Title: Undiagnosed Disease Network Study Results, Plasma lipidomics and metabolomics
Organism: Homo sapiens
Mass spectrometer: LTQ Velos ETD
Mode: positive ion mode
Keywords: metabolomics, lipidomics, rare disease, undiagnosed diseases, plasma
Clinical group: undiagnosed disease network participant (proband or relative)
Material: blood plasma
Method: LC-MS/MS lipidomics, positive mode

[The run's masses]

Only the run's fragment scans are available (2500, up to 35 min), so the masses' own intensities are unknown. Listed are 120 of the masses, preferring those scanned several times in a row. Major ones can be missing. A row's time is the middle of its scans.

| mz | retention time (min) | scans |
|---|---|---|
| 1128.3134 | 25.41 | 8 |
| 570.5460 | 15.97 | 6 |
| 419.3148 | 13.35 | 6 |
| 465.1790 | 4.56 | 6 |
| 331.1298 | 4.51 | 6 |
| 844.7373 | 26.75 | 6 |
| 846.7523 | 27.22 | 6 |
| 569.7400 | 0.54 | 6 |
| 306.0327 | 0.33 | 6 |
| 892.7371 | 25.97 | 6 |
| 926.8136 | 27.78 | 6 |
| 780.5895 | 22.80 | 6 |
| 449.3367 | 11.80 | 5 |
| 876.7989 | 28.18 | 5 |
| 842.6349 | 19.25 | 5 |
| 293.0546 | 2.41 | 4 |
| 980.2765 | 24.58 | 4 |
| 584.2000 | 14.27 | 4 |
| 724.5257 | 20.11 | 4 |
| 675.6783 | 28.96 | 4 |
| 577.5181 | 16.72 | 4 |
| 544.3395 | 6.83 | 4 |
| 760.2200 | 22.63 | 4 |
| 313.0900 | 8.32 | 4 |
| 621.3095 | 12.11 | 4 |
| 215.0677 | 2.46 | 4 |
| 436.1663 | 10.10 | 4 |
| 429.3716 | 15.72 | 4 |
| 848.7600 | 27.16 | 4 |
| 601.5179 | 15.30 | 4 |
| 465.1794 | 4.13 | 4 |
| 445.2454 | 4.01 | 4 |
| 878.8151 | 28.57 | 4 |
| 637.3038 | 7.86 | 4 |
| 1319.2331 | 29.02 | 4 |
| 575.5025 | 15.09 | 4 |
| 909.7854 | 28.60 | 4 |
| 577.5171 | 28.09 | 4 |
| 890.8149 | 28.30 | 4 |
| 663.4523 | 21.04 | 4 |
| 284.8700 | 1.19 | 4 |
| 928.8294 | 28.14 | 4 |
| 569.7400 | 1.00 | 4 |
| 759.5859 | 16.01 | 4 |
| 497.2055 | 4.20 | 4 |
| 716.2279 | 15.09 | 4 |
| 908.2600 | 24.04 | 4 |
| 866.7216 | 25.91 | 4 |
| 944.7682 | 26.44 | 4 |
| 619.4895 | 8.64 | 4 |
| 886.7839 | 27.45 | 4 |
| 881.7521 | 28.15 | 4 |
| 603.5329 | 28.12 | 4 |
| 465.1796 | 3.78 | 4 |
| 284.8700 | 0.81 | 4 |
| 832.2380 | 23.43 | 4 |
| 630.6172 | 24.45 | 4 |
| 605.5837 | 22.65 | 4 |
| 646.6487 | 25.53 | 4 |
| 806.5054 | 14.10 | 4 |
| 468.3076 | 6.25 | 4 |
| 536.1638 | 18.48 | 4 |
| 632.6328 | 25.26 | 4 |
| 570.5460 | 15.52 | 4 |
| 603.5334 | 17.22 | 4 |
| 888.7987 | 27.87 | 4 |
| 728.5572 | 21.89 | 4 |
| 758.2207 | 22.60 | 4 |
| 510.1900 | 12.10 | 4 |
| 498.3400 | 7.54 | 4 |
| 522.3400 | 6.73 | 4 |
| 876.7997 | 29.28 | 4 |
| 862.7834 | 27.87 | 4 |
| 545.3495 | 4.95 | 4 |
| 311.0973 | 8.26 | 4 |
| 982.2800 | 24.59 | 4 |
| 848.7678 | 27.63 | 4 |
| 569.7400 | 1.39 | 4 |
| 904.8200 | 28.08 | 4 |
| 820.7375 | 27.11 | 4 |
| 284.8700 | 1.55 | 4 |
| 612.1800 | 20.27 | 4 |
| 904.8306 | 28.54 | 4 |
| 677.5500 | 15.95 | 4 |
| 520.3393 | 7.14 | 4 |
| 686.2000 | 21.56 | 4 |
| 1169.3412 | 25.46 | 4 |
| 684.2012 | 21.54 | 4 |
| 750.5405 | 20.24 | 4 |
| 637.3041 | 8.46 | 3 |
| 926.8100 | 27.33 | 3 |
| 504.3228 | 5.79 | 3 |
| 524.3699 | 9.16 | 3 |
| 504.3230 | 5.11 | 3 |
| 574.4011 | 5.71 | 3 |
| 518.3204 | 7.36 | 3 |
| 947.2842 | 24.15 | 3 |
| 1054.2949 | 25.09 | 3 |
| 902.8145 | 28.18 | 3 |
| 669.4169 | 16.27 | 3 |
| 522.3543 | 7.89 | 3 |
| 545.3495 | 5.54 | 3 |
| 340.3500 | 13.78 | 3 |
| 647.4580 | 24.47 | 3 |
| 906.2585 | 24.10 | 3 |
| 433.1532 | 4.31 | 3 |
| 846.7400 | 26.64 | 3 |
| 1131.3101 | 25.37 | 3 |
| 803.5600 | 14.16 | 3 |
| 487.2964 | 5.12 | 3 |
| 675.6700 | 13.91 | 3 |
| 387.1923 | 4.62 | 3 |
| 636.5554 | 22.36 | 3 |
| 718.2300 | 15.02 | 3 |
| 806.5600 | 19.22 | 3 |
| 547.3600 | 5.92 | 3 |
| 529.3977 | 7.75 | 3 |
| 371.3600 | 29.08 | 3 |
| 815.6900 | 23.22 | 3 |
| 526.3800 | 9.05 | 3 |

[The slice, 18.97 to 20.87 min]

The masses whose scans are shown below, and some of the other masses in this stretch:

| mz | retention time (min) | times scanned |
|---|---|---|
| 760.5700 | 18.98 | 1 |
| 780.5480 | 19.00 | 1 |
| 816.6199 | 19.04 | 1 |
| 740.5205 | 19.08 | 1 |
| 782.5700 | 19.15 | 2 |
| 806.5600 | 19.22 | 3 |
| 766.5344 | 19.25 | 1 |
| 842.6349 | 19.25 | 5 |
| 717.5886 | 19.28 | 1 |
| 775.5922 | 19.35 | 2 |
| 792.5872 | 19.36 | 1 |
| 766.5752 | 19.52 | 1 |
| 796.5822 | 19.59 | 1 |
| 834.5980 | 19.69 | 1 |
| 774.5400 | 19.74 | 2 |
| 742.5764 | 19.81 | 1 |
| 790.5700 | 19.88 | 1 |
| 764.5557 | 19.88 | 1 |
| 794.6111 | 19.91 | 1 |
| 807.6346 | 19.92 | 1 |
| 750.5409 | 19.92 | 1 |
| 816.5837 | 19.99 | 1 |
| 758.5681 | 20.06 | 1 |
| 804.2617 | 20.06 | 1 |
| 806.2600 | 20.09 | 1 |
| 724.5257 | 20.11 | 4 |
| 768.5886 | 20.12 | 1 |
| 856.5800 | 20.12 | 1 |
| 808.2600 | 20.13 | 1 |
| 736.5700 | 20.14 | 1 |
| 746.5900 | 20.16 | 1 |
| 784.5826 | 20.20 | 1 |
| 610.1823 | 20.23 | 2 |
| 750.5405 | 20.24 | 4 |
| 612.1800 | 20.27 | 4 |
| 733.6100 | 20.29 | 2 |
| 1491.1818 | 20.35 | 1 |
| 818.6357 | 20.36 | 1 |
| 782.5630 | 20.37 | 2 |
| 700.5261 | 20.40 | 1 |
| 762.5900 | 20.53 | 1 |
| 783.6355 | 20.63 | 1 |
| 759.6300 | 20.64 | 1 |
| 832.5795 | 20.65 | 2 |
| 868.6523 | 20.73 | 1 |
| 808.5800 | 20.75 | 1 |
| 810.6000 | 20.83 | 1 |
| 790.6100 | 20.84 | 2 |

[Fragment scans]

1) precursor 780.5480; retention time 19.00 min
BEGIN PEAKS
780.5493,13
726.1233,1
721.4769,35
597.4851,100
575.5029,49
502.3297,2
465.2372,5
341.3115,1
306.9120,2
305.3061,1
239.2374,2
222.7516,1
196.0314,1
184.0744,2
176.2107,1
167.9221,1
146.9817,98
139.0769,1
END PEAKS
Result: Precursor loses C3H9N to 721.4769. Assigned product ions: 721.4769 C39H71NaO8P+, 465.2372 C23H39NaO6P+, 146.9817 C2H5NaO4P+. C42H80NNaO8P+; most likely C42H80NO8P as [M+Na]+. No structure assigned.

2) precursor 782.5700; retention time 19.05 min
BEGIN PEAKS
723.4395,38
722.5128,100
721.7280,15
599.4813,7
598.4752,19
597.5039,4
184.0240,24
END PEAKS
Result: Best ion formula, uncertain: C44H81NO8P+. A better scan would help confirm this.

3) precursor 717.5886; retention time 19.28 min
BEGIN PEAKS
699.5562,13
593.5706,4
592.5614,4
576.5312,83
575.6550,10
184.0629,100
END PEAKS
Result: Best ion formula, uncertain: C40H82N2O6P+. A better scan would help confirm this.

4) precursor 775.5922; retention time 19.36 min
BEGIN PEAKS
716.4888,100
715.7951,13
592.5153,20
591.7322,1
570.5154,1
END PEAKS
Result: Best ion formula, uncertain: C42H84N2O8P+. Much of the strong signal is not assigned to this ion.

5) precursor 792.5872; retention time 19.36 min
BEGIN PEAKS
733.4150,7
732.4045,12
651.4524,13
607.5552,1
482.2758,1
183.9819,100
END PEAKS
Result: Best ion formula, uncertain: C46H83NO7P+. A better scan would help confirm this. Much of the strong signal is not assigned to this ion.

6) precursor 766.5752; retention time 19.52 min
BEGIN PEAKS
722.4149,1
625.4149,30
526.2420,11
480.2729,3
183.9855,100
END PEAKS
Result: Best ion formula, uncertain: C44H81NO7P+. A better scan would help confirm this. Much of the strong signal is not assigned to this ion.

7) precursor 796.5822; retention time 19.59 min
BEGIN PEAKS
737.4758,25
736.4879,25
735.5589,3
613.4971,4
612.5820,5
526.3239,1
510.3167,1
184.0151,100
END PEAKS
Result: C45H83NO8P+; most likely C45H82NO8P as [M+H]+. No structure assigned. A better scan would help confirm this.

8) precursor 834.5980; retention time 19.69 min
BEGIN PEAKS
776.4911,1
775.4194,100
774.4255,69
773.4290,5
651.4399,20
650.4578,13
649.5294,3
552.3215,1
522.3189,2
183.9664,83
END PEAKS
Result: Best ion formula, uncertain: C48H85NO8P+. A better scan would help confirm this. Much of the strong signal is not assigned to this ion.

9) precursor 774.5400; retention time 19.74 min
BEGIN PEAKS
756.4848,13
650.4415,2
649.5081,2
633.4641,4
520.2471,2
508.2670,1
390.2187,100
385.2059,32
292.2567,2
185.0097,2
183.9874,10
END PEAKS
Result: The ion is C45H77NO7P+. A better scan would help confirm this.

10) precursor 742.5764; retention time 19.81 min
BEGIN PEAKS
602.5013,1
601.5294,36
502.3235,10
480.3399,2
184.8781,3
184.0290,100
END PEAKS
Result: Best ion formula, uncertain: C42H81NO7P+. A better scan would help confirm this.

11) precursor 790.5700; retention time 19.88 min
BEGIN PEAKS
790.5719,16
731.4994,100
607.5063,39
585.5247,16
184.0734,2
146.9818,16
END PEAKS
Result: Precursor loses C3H9N to 731.4994. Assigned product ions: 731.4994 C41H73NaO7P+, 585.5247 C39H69O3+, 146.9818 C2H5NaO4P+. C44H82NNaO7P+; most likely C44H82NO7P as [M+Na]+. No structure assigned.

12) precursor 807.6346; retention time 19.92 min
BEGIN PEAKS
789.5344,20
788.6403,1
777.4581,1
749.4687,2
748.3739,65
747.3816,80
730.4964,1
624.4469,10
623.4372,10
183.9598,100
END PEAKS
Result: Best ion formula, uncertain: C47H88N2O6P+. A better scan would help confirm this. Much of the strong signal is not assigned to this ion.

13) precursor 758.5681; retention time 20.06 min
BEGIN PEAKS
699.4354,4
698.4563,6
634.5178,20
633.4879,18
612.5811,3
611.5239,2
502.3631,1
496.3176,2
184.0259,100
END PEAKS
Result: Best ion formula, uncertain: C42H81NO8P+.

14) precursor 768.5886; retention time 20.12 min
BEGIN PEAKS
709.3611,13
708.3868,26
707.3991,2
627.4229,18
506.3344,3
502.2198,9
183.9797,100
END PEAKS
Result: Probably PC 36:2, C44H84NO8P, as [M+H-H2O]+.

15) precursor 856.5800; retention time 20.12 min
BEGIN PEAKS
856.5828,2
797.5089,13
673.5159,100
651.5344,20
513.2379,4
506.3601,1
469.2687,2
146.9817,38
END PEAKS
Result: Precursor loses C3H9N to 797.5089. Peaks explained: 797.5089 C45H75NaO8P+, 513.2379 C27H39NaO6P+, 146.9817 C2H5NaO4P+. Tentatively the lipid PC 40:6 (C48H84NO8P, [M+Na]+).

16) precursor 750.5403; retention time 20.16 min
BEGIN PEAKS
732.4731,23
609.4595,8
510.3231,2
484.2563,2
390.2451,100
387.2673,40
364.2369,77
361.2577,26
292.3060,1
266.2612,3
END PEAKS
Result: Best ion formula, uncertain: C43H77NO7P+. A better scan would help confirm this.

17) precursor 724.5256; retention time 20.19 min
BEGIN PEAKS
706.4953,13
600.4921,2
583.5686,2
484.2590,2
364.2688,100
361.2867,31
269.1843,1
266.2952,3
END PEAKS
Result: Best ion formula, uncertain: C41H75NO7P+. A better scan would help confirm this.

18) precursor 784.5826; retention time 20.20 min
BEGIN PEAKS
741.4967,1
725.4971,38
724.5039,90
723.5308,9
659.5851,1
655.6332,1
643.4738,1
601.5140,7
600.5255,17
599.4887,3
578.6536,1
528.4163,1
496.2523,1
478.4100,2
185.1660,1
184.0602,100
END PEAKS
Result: Tentatively the lipid PC 36:3 (C44H82NO8P, [M+H]+). A better scan would help confirm this.

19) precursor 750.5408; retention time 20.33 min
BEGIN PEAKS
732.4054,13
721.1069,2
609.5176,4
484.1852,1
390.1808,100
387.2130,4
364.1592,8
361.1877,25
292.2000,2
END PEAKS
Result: Best ion formula, uncertain: C43H77NO7P+. A better scan would help confirm this.

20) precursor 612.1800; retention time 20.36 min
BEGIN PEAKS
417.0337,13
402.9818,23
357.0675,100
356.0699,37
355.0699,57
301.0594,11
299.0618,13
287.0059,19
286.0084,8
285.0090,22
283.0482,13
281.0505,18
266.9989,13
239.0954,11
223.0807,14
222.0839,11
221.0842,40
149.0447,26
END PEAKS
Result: Fragments with one fitting formula: 149.0447 C5H9O5+.

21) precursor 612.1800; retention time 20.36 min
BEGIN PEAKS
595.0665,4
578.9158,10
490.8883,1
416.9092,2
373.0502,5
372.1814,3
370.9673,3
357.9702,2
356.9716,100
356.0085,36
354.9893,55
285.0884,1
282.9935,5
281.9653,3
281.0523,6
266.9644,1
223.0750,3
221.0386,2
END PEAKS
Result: Reads as siloxane background ion. A better scan would help confirm this.

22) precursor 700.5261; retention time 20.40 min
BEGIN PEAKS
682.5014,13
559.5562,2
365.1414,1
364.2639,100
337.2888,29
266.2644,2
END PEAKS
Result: Best ion formula, uncertain: C39H75NO7P+.

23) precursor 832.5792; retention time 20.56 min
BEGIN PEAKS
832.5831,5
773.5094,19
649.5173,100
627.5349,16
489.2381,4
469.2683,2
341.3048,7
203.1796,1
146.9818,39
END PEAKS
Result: Precursor loses C3H9N to 773.5094. Assigned ions: 773.5094 C43H75NaO8P+, 627.5349 C41H71O4+, 146.9818 C2H5NaO4P+. Tentatively the lipid PC 38:4 (C46H84NO8P, [M+Na]+).

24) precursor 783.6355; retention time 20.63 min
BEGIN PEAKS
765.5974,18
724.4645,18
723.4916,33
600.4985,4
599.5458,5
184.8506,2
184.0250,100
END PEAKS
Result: Best ion formula, uncertain: C45H88N2O6P+. A better scan would help confirm this.

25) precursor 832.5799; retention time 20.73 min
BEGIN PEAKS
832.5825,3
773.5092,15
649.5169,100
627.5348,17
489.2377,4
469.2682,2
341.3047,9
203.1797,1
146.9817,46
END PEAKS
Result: Precursor loses C3H9N to 773.5092. Fragments: 627.5348 C41H71O4+, 146.9817 C2H5NaO4P+. Tentatively the lipid PC 38:4 (C46H84NO8P, [M+Na]+).

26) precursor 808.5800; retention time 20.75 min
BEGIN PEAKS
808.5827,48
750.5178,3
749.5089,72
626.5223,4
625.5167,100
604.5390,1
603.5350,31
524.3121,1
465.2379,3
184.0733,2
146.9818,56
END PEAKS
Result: Precursor loses C3H9N to 749.5089. The ion is C44H84NNaO8P+.

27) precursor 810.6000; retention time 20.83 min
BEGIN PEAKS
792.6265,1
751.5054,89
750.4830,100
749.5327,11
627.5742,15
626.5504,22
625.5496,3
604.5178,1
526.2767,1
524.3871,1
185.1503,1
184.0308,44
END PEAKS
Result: Best ion formula, uncertain: C46H85NO8P+. Much of the strong signal is not assigned to this ion.

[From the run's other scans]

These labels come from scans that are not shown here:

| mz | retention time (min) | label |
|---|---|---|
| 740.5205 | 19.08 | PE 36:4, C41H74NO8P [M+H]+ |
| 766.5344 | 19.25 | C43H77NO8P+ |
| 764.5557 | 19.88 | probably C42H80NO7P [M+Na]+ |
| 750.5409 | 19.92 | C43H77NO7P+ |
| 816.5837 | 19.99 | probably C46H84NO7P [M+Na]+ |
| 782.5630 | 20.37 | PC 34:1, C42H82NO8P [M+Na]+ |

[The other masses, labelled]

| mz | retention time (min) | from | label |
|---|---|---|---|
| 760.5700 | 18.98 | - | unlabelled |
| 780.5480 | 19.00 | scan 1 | probably C42H80NO8P [M+Na]+ |
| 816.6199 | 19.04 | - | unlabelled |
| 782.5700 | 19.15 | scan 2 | tentatively C44H81NO8P+ |
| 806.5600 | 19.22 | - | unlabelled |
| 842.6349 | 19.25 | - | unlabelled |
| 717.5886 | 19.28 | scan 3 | tentatively C40H82N2O6P+ |
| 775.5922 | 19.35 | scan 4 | tentatively C42H84N2O8P+ (the spectrum may be mixed) |
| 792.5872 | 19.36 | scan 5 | tentatively C46H83NO7P+ (the spectrum may be mixed) |
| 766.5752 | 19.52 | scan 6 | tentatively C44H81NO7P+ (the spectrum may be mixed) |
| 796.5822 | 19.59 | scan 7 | probably C45H82NO8P [M+H]+ |
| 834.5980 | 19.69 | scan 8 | tentatively C48H85NO8P+ (the spectrum may be mixed) |
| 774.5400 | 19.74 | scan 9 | probably C45H77NO7P+ |
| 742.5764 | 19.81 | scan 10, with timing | probably [M+H]+ of the molecule that gives 764.5557 (C42H80NO7P) |
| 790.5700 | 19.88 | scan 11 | probably C44H82NO7P [M+Na]+ |
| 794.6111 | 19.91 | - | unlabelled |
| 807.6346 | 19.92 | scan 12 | tentatively C47H88N2O6P+ (the spectrum may be mixed) |
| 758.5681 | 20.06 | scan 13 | tentatively C42H81NO8P+ |
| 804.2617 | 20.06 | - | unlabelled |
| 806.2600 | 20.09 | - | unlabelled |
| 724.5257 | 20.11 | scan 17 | tentatively C41H75NO7P+ |
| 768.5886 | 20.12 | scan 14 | likely PC 36:2, C44H84NO8P [M+H-H2O]+ |
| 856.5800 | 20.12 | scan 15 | tentatively PC 40:6, C48H84NO8P [M+Na]+ |
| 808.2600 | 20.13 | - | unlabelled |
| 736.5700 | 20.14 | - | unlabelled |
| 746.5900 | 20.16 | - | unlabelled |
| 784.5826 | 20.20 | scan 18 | tentatively PC 36:3, C44H82NO8P [M+H]+ |
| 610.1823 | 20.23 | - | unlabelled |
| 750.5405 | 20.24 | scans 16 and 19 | tentatively C43H77NO7P+ |
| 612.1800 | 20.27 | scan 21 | probably a siloxane background ion |
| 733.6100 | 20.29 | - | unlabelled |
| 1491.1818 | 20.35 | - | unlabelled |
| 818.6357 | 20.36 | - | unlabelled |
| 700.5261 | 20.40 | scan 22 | tentatively C39H75NO7P+ |
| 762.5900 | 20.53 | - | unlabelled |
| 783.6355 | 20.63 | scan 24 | tentatively C45H88N2O6P+ |
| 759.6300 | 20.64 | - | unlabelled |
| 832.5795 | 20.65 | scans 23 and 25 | tentatively PC 38:4, C46H84NO8P [M+Na]+ |
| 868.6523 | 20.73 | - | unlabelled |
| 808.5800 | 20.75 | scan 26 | C44H84NNaO8P+ |
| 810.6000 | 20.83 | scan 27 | tentatively C46H85NO8P+ (the spectrum may be mixed) |
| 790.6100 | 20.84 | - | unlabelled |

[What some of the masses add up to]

- At 19.88 min, 2 masses probably come from one molecule, C42H80NO7P: 764.5557 [M+Na]+ and 742.5764 [M+H]+.